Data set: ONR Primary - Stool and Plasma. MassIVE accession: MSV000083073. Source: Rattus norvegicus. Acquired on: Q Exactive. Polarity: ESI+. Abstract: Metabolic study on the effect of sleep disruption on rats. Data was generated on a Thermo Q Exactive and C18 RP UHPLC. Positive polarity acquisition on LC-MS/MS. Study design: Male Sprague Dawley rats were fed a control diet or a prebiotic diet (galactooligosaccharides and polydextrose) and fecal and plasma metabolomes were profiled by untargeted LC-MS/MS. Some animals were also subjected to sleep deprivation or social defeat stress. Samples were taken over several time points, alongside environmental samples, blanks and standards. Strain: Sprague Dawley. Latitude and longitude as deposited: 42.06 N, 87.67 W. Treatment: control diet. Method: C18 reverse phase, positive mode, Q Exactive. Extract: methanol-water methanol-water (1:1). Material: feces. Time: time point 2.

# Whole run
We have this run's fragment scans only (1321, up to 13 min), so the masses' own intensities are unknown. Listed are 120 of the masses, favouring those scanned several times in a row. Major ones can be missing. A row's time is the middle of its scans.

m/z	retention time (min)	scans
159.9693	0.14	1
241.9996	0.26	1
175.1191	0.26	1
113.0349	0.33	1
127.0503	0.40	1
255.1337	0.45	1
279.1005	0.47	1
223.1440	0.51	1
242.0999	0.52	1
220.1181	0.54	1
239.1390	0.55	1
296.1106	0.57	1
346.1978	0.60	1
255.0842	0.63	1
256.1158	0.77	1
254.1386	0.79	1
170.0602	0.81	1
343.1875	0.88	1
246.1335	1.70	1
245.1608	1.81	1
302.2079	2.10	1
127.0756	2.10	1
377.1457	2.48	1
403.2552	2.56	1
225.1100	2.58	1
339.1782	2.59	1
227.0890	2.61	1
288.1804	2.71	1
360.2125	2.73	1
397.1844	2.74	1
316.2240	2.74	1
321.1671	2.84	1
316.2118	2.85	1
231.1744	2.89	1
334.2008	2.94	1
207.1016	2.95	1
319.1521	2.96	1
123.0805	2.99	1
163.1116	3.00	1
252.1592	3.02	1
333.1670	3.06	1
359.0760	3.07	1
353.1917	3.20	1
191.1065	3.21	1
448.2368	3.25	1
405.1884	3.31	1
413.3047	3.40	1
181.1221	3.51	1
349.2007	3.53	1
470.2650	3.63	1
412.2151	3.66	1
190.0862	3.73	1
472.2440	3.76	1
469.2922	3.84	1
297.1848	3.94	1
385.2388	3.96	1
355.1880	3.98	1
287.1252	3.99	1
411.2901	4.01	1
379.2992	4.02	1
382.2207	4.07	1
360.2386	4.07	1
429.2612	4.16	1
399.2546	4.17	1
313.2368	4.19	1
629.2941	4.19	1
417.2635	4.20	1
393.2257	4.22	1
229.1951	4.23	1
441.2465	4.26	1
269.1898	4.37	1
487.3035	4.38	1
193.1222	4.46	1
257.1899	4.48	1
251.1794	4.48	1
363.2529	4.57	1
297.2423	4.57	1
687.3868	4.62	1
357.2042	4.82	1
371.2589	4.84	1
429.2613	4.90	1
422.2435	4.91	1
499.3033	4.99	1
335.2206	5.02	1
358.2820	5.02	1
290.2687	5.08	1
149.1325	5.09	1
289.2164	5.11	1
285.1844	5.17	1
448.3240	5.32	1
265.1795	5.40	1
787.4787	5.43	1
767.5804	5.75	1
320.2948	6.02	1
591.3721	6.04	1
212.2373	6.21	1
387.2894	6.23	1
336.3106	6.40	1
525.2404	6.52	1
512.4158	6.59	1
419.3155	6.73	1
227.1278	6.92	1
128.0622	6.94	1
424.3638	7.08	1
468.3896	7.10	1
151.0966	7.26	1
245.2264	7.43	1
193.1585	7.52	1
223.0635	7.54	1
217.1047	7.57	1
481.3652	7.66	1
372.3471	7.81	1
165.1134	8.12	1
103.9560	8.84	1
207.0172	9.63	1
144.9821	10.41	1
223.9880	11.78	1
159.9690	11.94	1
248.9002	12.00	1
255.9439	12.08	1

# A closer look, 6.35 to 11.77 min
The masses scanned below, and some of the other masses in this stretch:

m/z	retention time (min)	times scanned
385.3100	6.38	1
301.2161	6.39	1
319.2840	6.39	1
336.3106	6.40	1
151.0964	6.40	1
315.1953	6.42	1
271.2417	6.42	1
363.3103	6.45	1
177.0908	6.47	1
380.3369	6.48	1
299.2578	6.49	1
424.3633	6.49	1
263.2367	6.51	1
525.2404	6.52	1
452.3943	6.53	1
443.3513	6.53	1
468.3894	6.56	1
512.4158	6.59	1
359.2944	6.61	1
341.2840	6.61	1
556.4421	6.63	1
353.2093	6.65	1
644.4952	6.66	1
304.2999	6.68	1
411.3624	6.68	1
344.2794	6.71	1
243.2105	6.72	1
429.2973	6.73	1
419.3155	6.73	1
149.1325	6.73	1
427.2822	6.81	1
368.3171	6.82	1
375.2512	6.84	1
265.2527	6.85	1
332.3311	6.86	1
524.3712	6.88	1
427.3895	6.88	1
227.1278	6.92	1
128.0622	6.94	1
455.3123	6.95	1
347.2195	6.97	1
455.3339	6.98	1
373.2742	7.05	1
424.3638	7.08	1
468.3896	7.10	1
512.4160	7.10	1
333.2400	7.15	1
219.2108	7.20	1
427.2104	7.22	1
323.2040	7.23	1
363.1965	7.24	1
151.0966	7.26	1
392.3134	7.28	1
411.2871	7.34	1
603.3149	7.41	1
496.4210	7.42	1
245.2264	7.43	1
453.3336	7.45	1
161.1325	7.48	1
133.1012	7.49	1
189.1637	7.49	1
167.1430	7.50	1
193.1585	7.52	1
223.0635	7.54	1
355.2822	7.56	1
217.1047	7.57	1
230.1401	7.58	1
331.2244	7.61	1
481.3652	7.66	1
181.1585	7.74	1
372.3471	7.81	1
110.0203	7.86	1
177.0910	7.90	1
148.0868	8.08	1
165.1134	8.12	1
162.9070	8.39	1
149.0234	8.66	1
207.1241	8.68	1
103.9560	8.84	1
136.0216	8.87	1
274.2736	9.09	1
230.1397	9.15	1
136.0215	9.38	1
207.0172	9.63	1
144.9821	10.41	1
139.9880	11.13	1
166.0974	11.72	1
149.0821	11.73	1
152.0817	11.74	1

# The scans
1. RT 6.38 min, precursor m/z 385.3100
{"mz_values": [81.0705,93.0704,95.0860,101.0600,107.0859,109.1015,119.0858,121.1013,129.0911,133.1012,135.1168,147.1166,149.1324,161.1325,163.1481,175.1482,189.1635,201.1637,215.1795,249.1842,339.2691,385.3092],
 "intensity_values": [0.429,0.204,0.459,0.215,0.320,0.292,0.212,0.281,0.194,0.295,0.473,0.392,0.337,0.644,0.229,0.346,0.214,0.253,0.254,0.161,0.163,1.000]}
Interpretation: Composition C26H41O2+; not identified further. Class: Steroids and steroid derivatives.
Annotated peaks: 385.3092: C26H41O2+ precursor; 339.2691: C24H35O+ (loss of C2H6O); 215.1795: C16H23+; 201.1637: C15H21+; 189.1635: C14H21+; 175.1482: C13H19+; 163.1481: C12H19+; 161.1325: C12H17+; 149.1324: C11H17+; 147.1166: C11H15+; 135.1168: C10H15+; 133.1012: C10H13+; 129.0911: C7H13O2+; 121.1013: C9H13+; 119.0858: C9H11+; 109.1015: C8H13+; 107.0859: C8H11+; 101.0600: C5H9O2+; 95.0860: C7H11+; 93.0704: C7H9+; 81.0705: C6H9+

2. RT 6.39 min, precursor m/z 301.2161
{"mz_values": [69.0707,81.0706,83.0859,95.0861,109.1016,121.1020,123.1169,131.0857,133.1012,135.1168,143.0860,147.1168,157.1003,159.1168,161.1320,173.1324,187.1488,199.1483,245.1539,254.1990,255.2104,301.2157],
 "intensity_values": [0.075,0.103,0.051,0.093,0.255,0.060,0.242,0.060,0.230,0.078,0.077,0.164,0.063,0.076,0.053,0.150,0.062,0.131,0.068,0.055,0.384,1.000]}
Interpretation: Composition C20H29O2+; not identified further.
Annotated peaks: 301.2157: C20H29O2+ precursor; 255.2104: C19H27+ (loss of CH2O2); 245.1539: C16H21O2+ (loss of C4H8); 199.1483: C15H19+; 187.1488: C14H19+; 173.1324: C13H17+; 161.1320: C12H17+; 159.1168: C12H15+; 147.1168: C11H15+; 143.0860: C11H11+; 135.1168: C10H15+; 133.1012: C10H13+; 131.0857: C10H11+; 123.1169: C9H15+; 121.1020: C9H13+; 109.1016: C8H13+; 95.0861: C7H11+; 83.0859: C6H11+; 81.0706: C6H9+; 69.0707: C5H9+

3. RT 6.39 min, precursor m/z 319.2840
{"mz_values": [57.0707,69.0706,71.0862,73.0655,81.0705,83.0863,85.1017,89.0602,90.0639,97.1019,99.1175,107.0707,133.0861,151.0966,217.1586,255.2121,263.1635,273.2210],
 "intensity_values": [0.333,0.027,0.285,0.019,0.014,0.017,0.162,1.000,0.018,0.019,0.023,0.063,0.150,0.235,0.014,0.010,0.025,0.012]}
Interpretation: Neutral formula C18H38O4 ([M+H]+); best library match Triethylene Glycol Monododecyl Ether, SMILES CCCCCCCCCCCCOCCOCCOCCO. Chain, branch and double-bond positions are not determined.
Annotated peaks: 151.0966: C6H15O4+; 107.0707: C4H11O3+; 99.1175: C7H15+; 97.1019: C7H13+; 85.1017: C6H13+; 73.0655: C4H9O+; 71.0862: C5H11+; 57.0707: C4H9+

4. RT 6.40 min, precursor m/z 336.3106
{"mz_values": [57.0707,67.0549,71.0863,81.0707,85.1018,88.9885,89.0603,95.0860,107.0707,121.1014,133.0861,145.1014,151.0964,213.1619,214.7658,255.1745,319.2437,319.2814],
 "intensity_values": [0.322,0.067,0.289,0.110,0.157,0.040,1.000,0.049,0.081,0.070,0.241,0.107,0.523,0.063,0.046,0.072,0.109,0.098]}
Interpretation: Elutes with scan 3, and together they fit one molecule, C18H38O4, as [M+H]+ there and [M+NH4]+ here. Likely Triethylene Glycol Monododecyl Ether, CCCCCCCCCCCCOCCOCCOCCO or a close isomer (C18H38O4, [M+NH4]+). Class: Organooxygen compounds.
Annotated peaks: 151.0964: C6H15O4+; 121.1014: C9H13+; 107.0707: C4H11O3+; 95.0860: C7H11+; 85.1018: C6H13+; 81.0707: C6H9+; 71.0863: C5H11+; 67.0549: C5H7+; 57.0707: C4H9+

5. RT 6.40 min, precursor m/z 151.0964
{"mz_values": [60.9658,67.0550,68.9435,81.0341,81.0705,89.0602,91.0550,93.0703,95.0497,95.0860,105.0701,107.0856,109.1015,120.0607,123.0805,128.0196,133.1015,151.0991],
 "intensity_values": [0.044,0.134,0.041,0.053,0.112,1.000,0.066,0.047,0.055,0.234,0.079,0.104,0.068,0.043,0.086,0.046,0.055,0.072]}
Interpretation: Likely Triethylene glycol, OCCOCCOCCO (C6H14O4, [M+H]+). Class: Organooxygen compounds.
Annotated peaks: 89.0602: C4H9O2+ (loss of C2H6O2); 81.0341: C5H5O+; 67.0550: C5H7+
Structure candidates for C6H14O4 [M+H]+, most likely first: Triethylene glycol, OCCOCCOCCO: 0.79; something else: 0.21

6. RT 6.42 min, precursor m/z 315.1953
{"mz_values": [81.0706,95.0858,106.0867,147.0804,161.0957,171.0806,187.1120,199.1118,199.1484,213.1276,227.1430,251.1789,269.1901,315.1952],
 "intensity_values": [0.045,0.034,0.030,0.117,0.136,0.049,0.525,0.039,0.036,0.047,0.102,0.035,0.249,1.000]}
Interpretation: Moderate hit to 1,4a-dimethyl-9-oxo-7-propan-2-yl-3,4,10,10a-tetrahydro-2H-phenanthrene-1-carboxylic acid, C1(C)(C(=O)O)CCCC2(C)c3ccc(C(C)C)cc3C(=O)CC12; C20H26O3 as [M+H]+. The formula is firmer than the structure. Belongs to Lipids and lipid-like molecules > Prenol lipids.
Annotated peaks: 315.1952: C20H27O3+ precursor; 269.1901: C19H25O+ (loss of CH2O2); 227.1430: C16H19O+ (loss of C4H8O2); 213.1276: C15H17O+; 199.1118: C14H15O+; 187.1120: C13H15O+; 171.0806: C12H11O+; 147.0804: C10H11O+

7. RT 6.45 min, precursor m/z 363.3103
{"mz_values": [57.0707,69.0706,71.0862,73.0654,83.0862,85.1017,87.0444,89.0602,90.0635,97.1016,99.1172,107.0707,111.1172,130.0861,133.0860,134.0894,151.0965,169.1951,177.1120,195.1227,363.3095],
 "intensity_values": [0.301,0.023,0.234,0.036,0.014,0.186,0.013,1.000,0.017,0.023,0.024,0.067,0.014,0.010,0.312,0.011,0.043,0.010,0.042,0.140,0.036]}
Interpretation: C20H42O5, seen as [M+H]+. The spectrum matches 3,6,9,12-Tetraoxatetracosan-1-ol, C(CCCCCCCCCCC)OCCOCCOCCOCCO (MSI level 2). Branching and double-bond position are not determined by this spectrum.
Annotated peaks: 363.3095: C20H43O5+ precursor; 195.1227: C8H19O5+; 169.1951: C12H25+; 151.0965: C6H15O4+; 111.1172: C8H15+; 107.0707: C4H11O3+; 99.1172: C7H15+; 97.1016: C7H13+; 87.0444: C4H7O2+; 85.1017: C6H13+; 83.0862: C6H11+; 73.0654: C4H9O+; 71.0862: C5H11+; 69.0706: C5H9+; 57.0707: C4H9+

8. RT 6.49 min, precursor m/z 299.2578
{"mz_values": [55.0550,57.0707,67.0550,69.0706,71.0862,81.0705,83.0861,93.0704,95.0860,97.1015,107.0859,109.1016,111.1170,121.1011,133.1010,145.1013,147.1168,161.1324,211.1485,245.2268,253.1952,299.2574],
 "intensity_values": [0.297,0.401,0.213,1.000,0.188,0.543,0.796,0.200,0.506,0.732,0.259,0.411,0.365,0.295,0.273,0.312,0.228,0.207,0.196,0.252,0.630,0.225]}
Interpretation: Composition C18H35O3+; not identified further.
Annotated peaks: 299.2574: C18H35O3+ precursor; 245.2268: C18H29+ (loss of 3 H2O); 161.1324: C12H17+; 147.1168: C11H15+; 145.1013: C11H13+; 133.1010: C10H13+; 121.1011: C9H13+; 111.1170: C8H15+; 109.1016: C8H13+; 107.0859: C8H11+; 97.1015: C7H13+; 95.0860: C7H11+; 93.0704: C7H9+; 83.0861: C6H11+; 81.0705: C6H9+; 71.0862: C5H11+; 69.0706: C5H9+; 67.0550: C5H7+; 57.0707: C4H9+; 55.0550: C4H7+

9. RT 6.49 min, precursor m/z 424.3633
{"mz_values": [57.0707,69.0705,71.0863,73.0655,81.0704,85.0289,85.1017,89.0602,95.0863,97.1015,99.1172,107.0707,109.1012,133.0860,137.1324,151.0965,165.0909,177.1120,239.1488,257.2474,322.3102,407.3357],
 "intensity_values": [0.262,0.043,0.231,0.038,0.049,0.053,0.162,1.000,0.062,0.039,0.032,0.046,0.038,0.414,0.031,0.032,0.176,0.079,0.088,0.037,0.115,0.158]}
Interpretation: Laureth-5, CCCCCCCCCCCCOCCOCCOCCOCCOCCO or a close isomer (C22H46O6, [M+NH4]+). Class: Organooxygen compounds.
Annotated peaks: 322.3102: C21H40NO+; 239.1488: C10H23O6+; 165.0909: C10H13O2+; 107.0707: C4H11O3+; 95.0863: C7H11+; 85.1017: C6H13+; 85.0289: C4H5O2+; 81.0704: C6H9+; 71.0863: C5H11+; 69.0705: C5H9+; 57.0707: C4H9+
Structure candidates for C22H46O6 [M+NH4]+, most likely first: Laureth-5, CCCCCCCCCCCCOCCOCCOCCOCCOCCO: 0.34; CCCCCC(C)CCCCCOCCOCCOCCOCCOCCO: 0.07; CCCCCCCCC(C)CCOCCOCCOCCOCCOCCO: 0.06; CCCCCCC(C)CCCCOCCOCCOCCOCCOCCO: 0.03; something else: 0.50

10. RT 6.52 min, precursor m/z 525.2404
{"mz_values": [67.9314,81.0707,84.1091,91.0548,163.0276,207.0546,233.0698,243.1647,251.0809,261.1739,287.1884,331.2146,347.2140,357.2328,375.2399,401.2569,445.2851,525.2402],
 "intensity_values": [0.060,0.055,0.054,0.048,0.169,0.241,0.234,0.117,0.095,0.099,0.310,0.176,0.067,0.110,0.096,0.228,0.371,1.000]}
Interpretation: Losses from the precursor: SO3 to 445.2851. Low-mass fragments fit 91.0548 C7H7+.

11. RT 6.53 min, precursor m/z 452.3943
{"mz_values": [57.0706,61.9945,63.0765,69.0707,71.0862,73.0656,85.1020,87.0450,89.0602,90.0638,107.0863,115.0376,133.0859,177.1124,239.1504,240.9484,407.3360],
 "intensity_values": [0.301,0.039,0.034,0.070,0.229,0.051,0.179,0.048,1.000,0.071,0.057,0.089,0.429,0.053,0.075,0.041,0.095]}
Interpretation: [M+NH4]+ of C24H50O6; a weak lead is CCCCCCCCCCCCCCOCCOCCOCCOCCOCCO or something close to it. Class: Organooxygen compounds.
Annotated peaks: 239.1504: C10H23O6+; 107.0863: C8H11+; 87.0450: C4H7O2+; 85.1020: C6H13+; 73.0656: C4H9O+; 71.0862: C5H11+; 69.0707: C5H9+; 57.0706: C4H9+

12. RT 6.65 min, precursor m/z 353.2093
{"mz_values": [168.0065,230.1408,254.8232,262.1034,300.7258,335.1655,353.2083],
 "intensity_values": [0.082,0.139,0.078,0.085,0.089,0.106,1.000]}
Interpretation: Tentative composition C21H30NaO3+. This scan alone may not settle the call.

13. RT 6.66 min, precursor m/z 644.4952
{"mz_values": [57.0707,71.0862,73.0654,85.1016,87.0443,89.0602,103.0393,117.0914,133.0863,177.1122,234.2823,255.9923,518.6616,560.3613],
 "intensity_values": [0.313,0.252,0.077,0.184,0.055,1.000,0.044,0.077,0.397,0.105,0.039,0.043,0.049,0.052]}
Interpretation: [M+NH4]+ of C32H66O11; a weak lead is CCCCCCCCCCCCOCCOCCOCCOCCOCCOCCOCCOCCOCCOCCO or something close to it. Class: Organooxygen compounds.
Annotated peaks: 177.1122: C8H17O4+; 133.0863: C6H13O3+; 117.0914: C6H13O2+; 103.0393: C4H7O3+; 89.0602: C4H9O2+; 87.0443: C4H7O2+; 85.1016: C6H13+; 73.0654: C4H9O+; 71.0862: C5H11+; 57.0707: C4H9+

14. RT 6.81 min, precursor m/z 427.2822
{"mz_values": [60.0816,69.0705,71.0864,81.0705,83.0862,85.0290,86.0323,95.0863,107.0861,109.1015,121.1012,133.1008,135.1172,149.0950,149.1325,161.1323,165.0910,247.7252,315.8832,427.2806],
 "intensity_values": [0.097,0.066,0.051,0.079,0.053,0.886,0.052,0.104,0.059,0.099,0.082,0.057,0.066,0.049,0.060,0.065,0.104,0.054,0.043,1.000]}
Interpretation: Tentative composition C25H40NaO4+. This scan alone may not settle the call.
Annotated peaks: 427.2806: C25H40NaO4+ precursor; 165.0910: C10H13O2+; 161.1323: C12H17+; 149.1325: C11H17+; 149.0950: C8H14NaO+; 135.1172: C10H15+; 133.1008: C10H13+; 121.1012: C9H13+; 109.1015: C8H13+; 107.0861: C8H11+; 95.0863: C7H11+; 85.0290: C4H5O2+; 83.0862: C6H11+; 81.0705: C6H9+; 71.0864: C5H11+; 69.0705: C5H9+

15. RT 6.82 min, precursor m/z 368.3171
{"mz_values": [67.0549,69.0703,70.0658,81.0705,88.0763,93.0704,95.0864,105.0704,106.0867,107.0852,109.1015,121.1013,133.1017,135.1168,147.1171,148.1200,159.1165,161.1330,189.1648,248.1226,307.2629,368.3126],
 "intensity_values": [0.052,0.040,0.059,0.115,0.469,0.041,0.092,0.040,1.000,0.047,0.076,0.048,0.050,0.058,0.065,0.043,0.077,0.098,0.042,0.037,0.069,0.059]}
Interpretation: A weak lead: FA 18:2 amide of diethanolamine, C22H41NO3, [M+H]+.
Annotated peaks: 368.3126: C22H42NO3+ precursor; 189.1648: C14H21+; 161.1330: C12H17+; 159.1165: C12H15+; 147.1171: C11H15+; 135.1168: C10H15+; 133.1017: C10H13+; 121.1013: C9H13+; 109.1015: C8H13+; 107.0852: C8H11+; 106.0867: C4H12NO2+; 105.0704: C8H9+; 95.0864: C7H11+; 93.0704: C7H9+; 88.0763: C4H10NO+; 81.0705: C6H9+; 70.0658: C4H8N+; 67.0549: C5H7+

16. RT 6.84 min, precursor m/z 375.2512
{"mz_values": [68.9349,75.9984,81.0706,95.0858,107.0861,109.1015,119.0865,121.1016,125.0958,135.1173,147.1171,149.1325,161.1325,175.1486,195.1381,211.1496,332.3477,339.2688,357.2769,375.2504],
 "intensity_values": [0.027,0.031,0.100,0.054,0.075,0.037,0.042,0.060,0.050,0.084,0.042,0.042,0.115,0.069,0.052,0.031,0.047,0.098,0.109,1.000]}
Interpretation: Low-mass fragments fit 161.1325 C12H17+, 149.1325 C11H17+, 147.1171 C11H15+, 135.1173 C10H15+, 121.1016 C9H13+, 109.1015 C8H13+, 107.0861 C8H11+, 95.0858 C7H11+, 81.0706 C6H9+.

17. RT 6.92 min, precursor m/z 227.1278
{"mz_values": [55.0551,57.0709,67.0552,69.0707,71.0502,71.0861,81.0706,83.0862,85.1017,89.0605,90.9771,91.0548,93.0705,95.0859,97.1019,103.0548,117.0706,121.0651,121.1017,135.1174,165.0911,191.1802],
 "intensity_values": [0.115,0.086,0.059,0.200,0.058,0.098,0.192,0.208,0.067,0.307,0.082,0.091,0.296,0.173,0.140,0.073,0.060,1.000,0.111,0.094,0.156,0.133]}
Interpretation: Likely formula C12H18O4 ([M+H]+, ion C12H19O4+).
Annotated peaks: 165.0911: C10H13O2+ (loss of C2H6O2); 135.1174: C10H15+ (loss of C2H4O4); 121.1017: C9H13+; 121.0651: C8H9O+; 117.0706: C9H9+; 103.0548: C8H7+; 97.1019: C7H13+; 95.0859: C7H11+; 93.0705: C7H9+; 91.0548: C7H7+; 89.0605: C4H9O2+; 85.1017: C6H13+; 83.0862: C6H11+; 81.0706: C6H9+; 71.0861: C5H11+; 71.0502: C4H7O+; 69.0707: C5H9+; 67.0552: C5H7+; 57.0709: C4H9+; 55.0551: C4H7+
Structure candidates for C12H18O4 [M+H]+, most likely first: 2-[2-(2-phenoxyethoxy)ethoxy]ethanol, OCCOCCOCCOc1ccccc1: 0.47; something else: 0.53

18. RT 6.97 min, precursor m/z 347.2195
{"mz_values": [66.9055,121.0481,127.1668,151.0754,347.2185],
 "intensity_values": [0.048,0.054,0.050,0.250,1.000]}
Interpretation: Tentative composition C19H32NaO4+. This ion alone may not settle the call.
Annotated peaks: 347.2185: C19H32NaO4+ precursor; 151.0754: C9H11O2+

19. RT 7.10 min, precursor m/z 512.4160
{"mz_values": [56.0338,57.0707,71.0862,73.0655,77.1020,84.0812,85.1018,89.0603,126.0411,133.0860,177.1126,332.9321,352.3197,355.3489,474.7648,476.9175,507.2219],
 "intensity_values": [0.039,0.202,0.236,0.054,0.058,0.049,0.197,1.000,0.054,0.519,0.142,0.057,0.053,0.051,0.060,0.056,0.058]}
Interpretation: [M+NH4]+ of C26H54O8; a weak lead is Dodecylheptaglycol, CCCCCCCCCCCCOCCOCCOCCOCCOCCOCCOCCO or something close to it. Class: Organooxygen compounds.
Annotated peaks: 177.1126: C8H17O4+; 133.0860: C6H13O3+; 89.0603: C4H9O2+; 85.1018: C6H13+; 73.0655: C4H9O+; 71.0862: C5H11+; 57.0707: C4H9+
Structure candidates for C26H54O8 [M+NH4]+, most likely first: Dodecylheptaglycol, CCCCCCCCCCCCOCCOCCOCCOCCOCCOCCOCCO: 0.36; something else: 0.64

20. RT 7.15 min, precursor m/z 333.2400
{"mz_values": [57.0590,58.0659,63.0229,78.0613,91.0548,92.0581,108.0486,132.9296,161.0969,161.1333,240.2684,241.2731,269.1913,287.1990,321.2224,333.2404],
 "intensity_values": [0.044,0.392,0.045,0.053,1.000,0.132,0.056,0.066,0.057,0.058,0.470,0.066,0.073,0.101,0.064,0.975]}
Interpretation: Losses from the precursor: C2H6O to 287.1990. Low-mass fragments fit 91.0548 C7H7+. Possible markers: 91.0548 (benzyl or tropylium).

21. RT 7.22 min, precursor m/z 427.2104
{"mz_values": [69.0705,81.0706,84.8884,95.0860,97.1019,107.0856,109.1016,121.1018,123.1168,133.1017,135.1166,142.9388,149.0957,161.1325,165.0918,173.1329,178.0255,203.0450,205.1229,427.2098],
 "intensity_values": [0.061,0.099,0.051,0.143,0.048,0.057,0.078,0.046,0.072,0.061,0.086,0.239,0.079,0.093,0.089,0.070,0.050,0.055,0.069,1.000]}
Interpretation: Low-mass fragments fit 173.1329 C13H17+, 165.0918 C10H13O2+, 161.1325 C12H17+, 133.1017 C10H13+, 123.1168 C9H15+, 121.1018 C9H13+, 109.1016 C8H13+, 107.0856 C8H11+, 97.1019 C7H13+, 95.0860 C7H11+, 69.0705 C5H9+.

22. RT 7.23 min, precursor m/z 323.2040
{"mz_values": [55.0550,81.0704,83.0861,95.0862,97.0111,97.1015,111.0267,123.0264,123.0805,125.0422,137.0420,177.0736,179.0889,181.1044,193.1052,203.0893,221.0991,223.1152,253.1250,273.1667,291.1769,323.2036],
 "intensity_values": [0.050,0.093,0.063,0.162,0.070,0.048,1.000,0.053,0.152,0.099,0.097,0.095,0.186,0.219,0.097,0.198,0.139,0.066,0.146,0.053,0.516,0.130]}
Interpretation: Tentative composition C19H31O2S+.
Annotated peaks: 323.2036: C19H31O2S+ precursor; 223.1152: C13H19OS+; 221.0991: C13H17OS+; 193.1052: C12H17S+; 181.1044: C11H17S+; 179.0889: C11H15S+; 177.0736: C11H13S+; 137.0420: C8H9S+; 125.0422: C7H9S+; 123.0805: C8H11O+; 123.0264: C7H7S+; 111.0267: C6H7S+; 97.1015: C7H13+; 97.0111: C5H5S+; 95.0862: C7H11+; 83.0861: C6H11+; 81.0704: C6H9+; 55.0550: C4H7+

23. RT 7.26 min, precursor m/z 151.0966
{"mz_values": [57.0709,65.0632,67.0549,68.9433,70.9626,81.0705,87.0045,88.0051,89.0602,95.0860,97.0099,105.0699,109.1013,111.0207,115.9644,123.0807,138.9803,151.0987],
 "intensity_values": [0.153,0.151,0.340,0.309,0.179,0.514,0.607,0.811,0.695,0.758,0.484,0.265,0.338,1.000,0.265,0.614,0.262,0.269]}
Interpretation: Composition C6H15O4+; not identified further.

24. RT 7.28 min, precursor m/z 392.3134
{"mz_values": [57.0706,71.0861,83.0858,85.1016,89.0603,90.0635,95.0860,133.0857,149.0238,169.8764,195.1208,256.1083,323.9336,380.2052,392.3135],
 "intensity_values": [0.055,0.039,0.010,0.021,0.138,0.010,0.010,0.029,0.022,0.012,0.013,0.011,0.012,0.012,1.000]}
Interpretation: Likely the lipid FA 18:1 amide of diethanolamine (C22H43NO3, [M+Na]+). This ion alone may not settle the call.
Annotated peaks: 392.3135: C22H43NNaO3+ precursor; 95.0860: C7H11+; 85.1016: C6H13+; 83.0858: C6H11+; 71.0861: C5H11+; 57.0706: C4H9+

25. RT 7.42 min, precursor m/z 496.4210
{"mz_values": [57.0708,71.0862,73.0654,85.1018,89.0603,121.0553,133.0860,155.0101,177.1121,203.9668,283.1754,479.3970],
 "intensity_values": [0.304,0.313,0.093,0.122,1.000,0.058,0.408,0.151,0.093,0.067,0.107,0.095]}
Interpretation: [M+NH4]+ of C26H54O7; a weak lead is 3,6,9,12,15,18-Hexaoxadotriacontan-1-ol, CCCCCCCCCCCCCCOCCOCCOCCOCCOCCOCCO or something close to it. Class: Organooxygen compounds.
Annotated peaks: 283.1754: C12H27O7+; 85.1018: C6H13+; 73.0654: C4H9O+; 71.0862: C5H11+; 57.0708: C4H9+
Structure candidates for C26H54O7 [M+NH4]+, most likely first: 3,6,9,12,15,18-Hexaoxadotriacontan-1-ol, CCCCCCCCCCCCCCOCCOCCOCCOCCOCCOCCO: 0.47; something else: 0.53

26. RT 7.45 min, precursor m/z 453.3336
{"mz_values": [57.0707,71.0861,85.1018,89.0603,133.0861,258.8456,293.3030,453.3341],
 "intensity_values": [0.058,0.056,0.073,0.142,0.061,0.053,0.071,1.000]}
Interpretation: Tentative composition C28H46NaO3+. This ion alone may not settle the call.
Annotated peaks: 453.3341: C28H46NaO3+ precursor; 85.1018: C6H13+; 71.0861: C5H11+; 57.0707: C4H9+

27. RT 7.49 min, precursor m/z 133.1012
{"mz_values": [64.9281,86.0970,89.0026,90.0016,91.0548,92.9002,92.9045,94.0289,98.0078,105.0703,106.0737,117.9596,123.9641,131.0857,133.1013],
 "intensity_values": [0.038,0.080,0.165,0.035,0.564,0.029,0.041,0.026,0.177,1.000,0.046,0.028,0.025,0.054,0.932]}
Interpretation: Likely formula C10H14O ([M+H-H2O]+, ion C10H13+). This scan alone may not settle the call.
Annotated peaks: 133.1013: C10H13+ precursor; 105.0703: C8H9+ (loss of C2H4); 91.0548: C7H7+ (loss of C3H6)
Structure candidates for C10H14O [M+H-H2O]+, most likely first: 4-tert-Butylphenol, CC(C)(C)c1ccc(O)cc1: 0.12; p-Cymen-8-ol, Cc1ccc(C(C)(C)O)cc1: 0.04; Cuminyl alcohol, CC(C)c1ccc(CO)cc1: 0.03; something else: 0.81

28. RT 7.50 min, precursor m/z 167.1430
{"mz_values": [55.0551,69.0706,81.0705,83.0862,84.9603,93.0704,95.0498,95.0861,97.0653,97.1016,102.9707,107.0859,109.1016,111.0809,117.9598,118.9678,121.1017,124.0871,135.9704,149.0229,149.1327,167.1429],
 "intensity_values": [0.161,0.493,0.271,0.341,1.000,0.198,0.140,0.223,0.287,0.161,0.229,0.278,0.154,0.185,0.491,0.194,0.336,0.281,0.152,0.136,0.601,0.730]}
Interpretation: Composition C11H19O+; not identified further.
Annotated peaks: 167.1429: C11H19O+ precursor; 149.1327: C11H17+ (loss of H2O); 121.1017: C9H13+ (loss of C2H6O); 111.0809: C7H11O+ (loss of C4H8); 109.1016: C8H13+ (loss of C3H6O); 107.0859: C8H11+ (loss of C3H8O); 97.1016: C7H13+ (loss of C4H6O); 97.0653: C6H9O+ (loss of C5H10); 95.0861: C7H11+ (loss of C4H8O); 95.0498: C6H7O+ (loss of C5H12); 93.0704: C7H9+ (loss of C4H10O); 83.0862: C6H11+ (loss of C5H8O); 81.0705: C6H9+ (loss of C5H10O); 69.0706: C5H9+ (loss of C6H10O); 55.0551: C4H7+

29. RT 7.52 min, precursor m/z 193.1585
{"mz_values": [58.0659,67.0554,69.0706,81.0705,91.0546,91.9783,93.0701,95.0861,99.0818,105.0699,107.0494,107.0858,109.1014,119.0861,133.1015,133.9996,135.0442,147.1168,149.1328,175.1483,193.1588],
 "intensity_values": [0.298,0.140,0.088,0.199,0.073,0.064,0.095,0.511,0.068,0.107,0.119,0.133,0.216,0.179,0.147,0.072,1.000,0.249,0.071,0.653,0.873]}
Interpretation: Likely formula C13H20O ([M+H]+, ion C13H21O+).
Annotated peaks: 193.1588: C13H21O+ precursor; 175.1483: C13H19+ (loss of H2O); 149.1328: C11H17+ (loss of C2H4O); 147.1168: C11H15+ (loss of C2H6O); 133.1015: C10H13+ (loss of C3H8O); 119.0861: C9H11+ (loss of C4H10O); 109.1014: C8H13+ (loss of C5H8O); 107.0858: C8H11+ (loss of C5H10O); 107.0494: C7H7O+ (loss of C6H14); 105.0699: C8H9+ (loss of C5H12O); 95.0861: C7H11+ (loss of C6H10O); 93.0701: C7H9+; 91.0546: C7H7+; 81.0705: C6H9+; 69.0706: C5H9+; 67.0554: C5H7+

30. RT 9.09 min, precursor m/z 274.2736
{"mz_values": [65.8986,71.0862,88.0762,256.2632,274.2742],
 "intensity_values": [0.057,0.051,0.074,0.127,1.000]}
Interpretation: Likely formula C16H35NO2 ([M+H]+, ion C16H36NO2+).
Annotated peaks: 274.2742: C16H36NO2+ precursor; 256.2632: C16H34NO+ (loss of H2O); 88.0762: C4H10NO+; 71.0862: C5H11+
Structure candidates, most likely first: Lauryldiethanolamine, CCCCCCCCCCCCN(CCO)CCO as [M+H]+: 0.48; Palmitic acid, CCCCCCCCCCCCCCCC(=O)O as [M+NH4]+: 0.03; something else: 0.49

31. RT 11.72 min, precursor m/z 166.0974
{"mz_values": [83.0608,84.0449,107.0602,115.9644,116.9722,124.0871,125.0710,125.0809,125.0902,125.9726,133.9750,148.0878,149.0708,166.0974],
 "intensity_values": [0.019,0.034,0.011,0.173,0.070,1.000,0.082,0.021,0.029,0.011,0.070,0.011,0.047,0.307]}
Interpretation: Likely formula C8H11N3O ([M+H]+, ion C8H12N3O+). Class: Organonitrogen compounds.
Annotated peaks: 166.0974: C8H12N3O+ precursor; 149.0708: C8H9N2O+ (loss of NH3); 125.0710: C6H9N2O+ (loss of C2H3N); 124.0871: C6H10N3+ (loss of C2H2O)
Structure candidates for C8H11N3O [M+H]+, most likely first: N-(4,6-dimethylpyrimidin-2-yl)acetamide, CC(=O)Nc1nc(C)cc(C)n1: 0.05; N-(2,5-dimethylpyrimidin-4-yl)acetamide, CC(=O)Nc1nc(C)ncc1C (in silico): 0.05; something else: 0.90

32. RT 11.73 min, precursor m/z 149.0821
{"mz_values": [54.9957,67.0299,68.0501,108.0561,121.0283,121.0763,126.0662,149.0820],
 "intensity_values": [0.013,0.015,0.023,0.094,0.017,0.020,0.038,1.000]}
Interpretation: Composition C7H9N4+; not identified further.
Annotated peaks: 149.0820: C7H9N4+ precursor; 108.0561: C5H6N3+ (loss of C2H3N); 68.0501: C4H6N+ (loss of C3H3N3); 67.0299: C3H3N2+ (loss of C4H6N2)

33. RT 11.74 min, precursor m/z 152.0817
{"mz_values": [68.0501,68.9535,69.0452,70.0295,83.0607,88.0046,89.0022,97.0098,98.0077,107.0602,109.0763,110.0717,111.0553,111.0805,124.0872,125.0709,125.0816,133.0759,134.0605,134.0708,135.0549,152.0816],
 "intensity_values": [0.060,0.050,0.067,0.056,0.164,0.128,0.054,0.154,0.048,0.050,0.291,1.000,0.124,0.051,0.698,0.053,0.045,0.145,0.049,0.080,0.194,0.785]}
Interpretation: Composition C7H10N3O+; not identified further.
Annotated peaks: 152.0816: C7H10N3O+ precursor; 135.0549: C7H7N2O+ (loss of NH3); 134.0708: C7H8N3+ (loss of H2O); 125.0709: C6H9N2O+ (loss of HCN); 124.0872: C6H10N3+ (loss of CO); 111.0553: C5H7N2O+ (loss of C2H3N); 110.0717: C5H8N3+ (loss of C2H2O); 109.0763: C6H9N2+ (loss of HNCO); 107.0602: C6H7N2+ (loss of CH3NO); 83.0607: C4H7N2+ (loss of C3H3NO); 70.0295: C3H4NO+ (loss of C4H6N2); 69.0452: C3H5N2+ (loss of C4H5NO); 68.0501: C4H6N+ (loss of C3H4N2O)

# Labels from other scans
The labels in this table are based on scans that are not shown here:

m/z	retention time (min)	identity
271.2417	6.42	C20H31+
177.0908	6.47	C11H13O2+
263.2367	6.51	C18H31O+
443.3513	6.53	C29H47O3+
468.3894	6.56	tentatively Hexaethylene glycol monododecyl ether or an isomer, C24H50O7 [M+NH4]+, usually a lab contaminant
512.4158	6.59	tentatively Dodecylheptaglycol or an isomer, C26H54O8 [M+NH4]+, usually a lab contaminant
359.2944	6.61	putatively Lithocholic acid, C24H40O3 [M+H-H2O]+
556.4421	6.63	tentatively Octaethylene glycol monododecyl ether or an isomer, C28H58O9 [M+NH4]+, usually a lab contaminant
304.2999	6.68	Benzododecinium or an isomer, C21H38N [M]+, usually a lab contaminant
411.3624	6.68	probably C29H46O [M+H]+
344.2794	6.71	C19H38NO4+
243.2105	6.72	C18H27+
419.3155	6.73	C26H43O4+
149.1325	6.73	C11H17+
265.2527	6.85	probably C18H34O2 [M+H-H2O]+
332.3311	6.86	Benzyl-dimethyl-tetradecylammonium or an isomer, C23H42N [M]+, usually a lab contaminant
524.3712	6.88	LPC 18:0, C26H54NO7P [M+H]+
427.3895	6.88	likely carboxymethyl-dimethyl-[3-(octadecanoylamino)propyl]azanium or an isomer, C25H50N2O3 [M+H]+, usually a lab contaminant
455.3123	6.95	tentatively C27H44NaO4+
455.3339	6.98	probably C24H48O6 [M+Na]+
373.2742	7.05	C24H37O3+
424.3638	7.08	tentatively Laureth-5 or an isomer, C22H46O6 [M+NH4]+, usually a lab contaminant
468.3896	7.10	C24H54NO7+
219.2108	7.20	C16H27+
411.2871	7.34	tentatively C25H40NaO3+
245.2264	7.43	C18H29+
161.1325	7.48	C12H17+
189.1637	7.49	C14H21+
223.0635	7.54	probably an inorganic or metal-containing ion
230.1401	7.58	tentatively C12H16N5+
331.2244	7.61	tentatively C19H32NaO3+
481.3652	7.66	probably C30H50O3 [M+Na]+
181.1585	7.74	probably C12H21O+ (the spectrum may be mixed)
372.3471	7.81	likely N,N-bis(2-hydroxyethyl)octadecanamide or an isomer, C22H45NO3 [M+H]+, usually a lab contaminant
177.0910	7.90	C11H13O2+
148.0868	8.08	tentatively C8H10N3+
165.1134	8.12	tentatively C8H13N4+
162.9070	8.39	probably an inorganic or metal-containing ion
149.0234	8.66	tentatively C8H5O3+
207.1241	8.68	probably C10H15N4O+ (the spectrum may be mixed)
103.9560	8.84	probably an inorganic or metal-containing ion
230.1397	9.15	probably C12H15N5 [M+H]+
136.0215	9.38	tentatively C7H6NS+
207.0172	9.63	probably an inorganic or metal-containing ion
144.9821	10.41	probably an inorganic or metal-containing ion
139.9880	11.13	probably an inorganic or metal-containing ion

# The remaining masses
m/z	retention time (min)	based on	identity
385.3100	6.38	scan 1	C26H41O2+
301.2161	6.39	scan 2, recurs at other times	C20H29O2+ (perhaps background, or a peak's tail)
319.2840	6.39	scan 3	putatively Triethylene Glycol Monododecyl Ether or an isomer, C18H38O4 [M+H]+, usually a lab contaminant
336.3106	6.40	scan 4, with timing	probably [M+NH4]+ of the molecule that gives 319.2840 (putatively Triethylene Glycol Monododecyl Ether or an isomer), usually a lab contaminant
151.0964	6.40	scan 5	likely Triethylene glycol, C6H14O4 [M+H]+, usually a lab contaminant
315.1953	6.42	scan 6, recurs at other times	tentatively 1,4a-dimethyl-9-oxo-7-propan-2-yl-3,4,10,10a-tetrahydro-2H-phenanthrene-1-carboxylic acid or an isomer, C20H26O3 [M+H]+ (perhaps background, or a peak's tail)
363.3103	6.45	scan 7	putatively 3,6,9,12-Tetraoxatetracosan-1-ol or an isomer, C20H42O5 [M+H]+, usually a lab contaminant
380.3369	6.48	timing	probably [M+NH4]+ of the molecule that gives 363.3103 (putatively 3,6,9,12-Tetraoxatetracosan-1-ol or an isomer), usually a lab contaminant
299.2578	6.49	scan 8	C18H35O3+
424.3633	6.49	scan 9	Laureth-5 or an isomer, C22H46O6 [M+NH4]+, usually a lab contaminant
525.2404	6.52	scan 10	no label
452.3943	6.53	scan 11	tentatively CCCCCCCCCCCCCCOCCOCCOCCOCCOCCO or an isomer, C24H50O6 [M+NH4]+, usually a lab contaminant
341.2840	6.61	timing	probably [M+H-2H2O]+ of the molecule that gives 359.2944 (putatively Lithocholic acid)
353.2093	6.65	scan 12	tentatively C21H30NaO3+
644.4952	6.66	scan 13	tentatively CCCCCCCCCCCCOCCOCCOCCOCCOCCOCCOCCOCCOCCOCCO or an isomer, C32H66O11 [M+NH4]+, usually a lab contaminant
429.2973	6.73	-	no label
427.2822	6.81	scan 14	tentatively C25H40NaO4+
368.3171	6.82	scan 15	tentatively FA 18:2 amide of diethanolamine, C22H41NO3 [M+H]+, usually a lab contaminant
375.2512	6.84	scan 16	no label
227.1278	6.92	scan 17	probably C12H18O4 [M+H]+
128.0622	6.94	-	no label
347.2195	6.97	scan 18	tentatively C19H32NaO4+
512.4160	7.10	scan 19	tentatively Dodecylheptaglycol or an isomer, C26H54O8 [M+NH4]+, usually a lab contaminant
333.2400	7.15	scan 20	no label
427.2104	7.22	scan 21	no label
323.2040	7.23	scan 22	tentatively C19H31O2S+
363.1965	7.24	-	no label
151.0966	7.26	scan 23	probably C6H15O4+
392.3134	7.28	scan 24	likely FA 18:1 amide of diethanolamine, C22H43NO3 [M+Na]+, usually a lab contaminant
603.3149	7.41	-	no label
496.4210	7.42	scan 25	tentatively 3,6,9,12,15,18-Hexaoxadotriacontan-1-ol or an isomer, C26H54O7 [M+NH4]+, usually a lab contaminant
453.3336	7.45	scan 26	tentatively C28H46NaO3+
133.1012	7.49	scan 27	probably C10H14O [M+H-H2O]+
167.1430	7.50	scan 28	C11H19O+
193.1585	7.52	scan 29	probably C13H20O [M+H]+
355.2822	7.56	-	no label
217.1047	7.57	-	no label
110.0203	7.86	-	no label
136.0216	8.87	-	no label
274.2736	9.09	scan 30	probably C16H35NO2 [M+H]+
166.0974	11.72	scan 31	probably C8H11N3O [M+H]+
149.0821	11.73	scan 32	C7H9N4+
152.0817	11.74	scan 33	C7H10N3O+

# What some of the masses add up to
- At 6.39 min, 2 masses probably come from one molecule, putatively Triethylene Glycol Monododecyl Ether or an isomer (C18H38O4), usually a lab contaminant: 319.2840 [M+H]+ and 336.3106 [M+NH4]+.
- At 6.45 min, 2 masses probably come from one molecule, putatively 3,6,9,12-Tetraoxatetracosan-1-ol or an isomer (C20H42O5), usually a lab contaminant: 363.3103 [M+H]+ and 380.3369 [M+NH4]+.
- At 6.61 min, 2 masses probably come from one molecule, putatively Lithocholic acid (C24H40O3): 359.2944 [M+H-H2O]+ and 341.2840 [M+H-2H2O]+.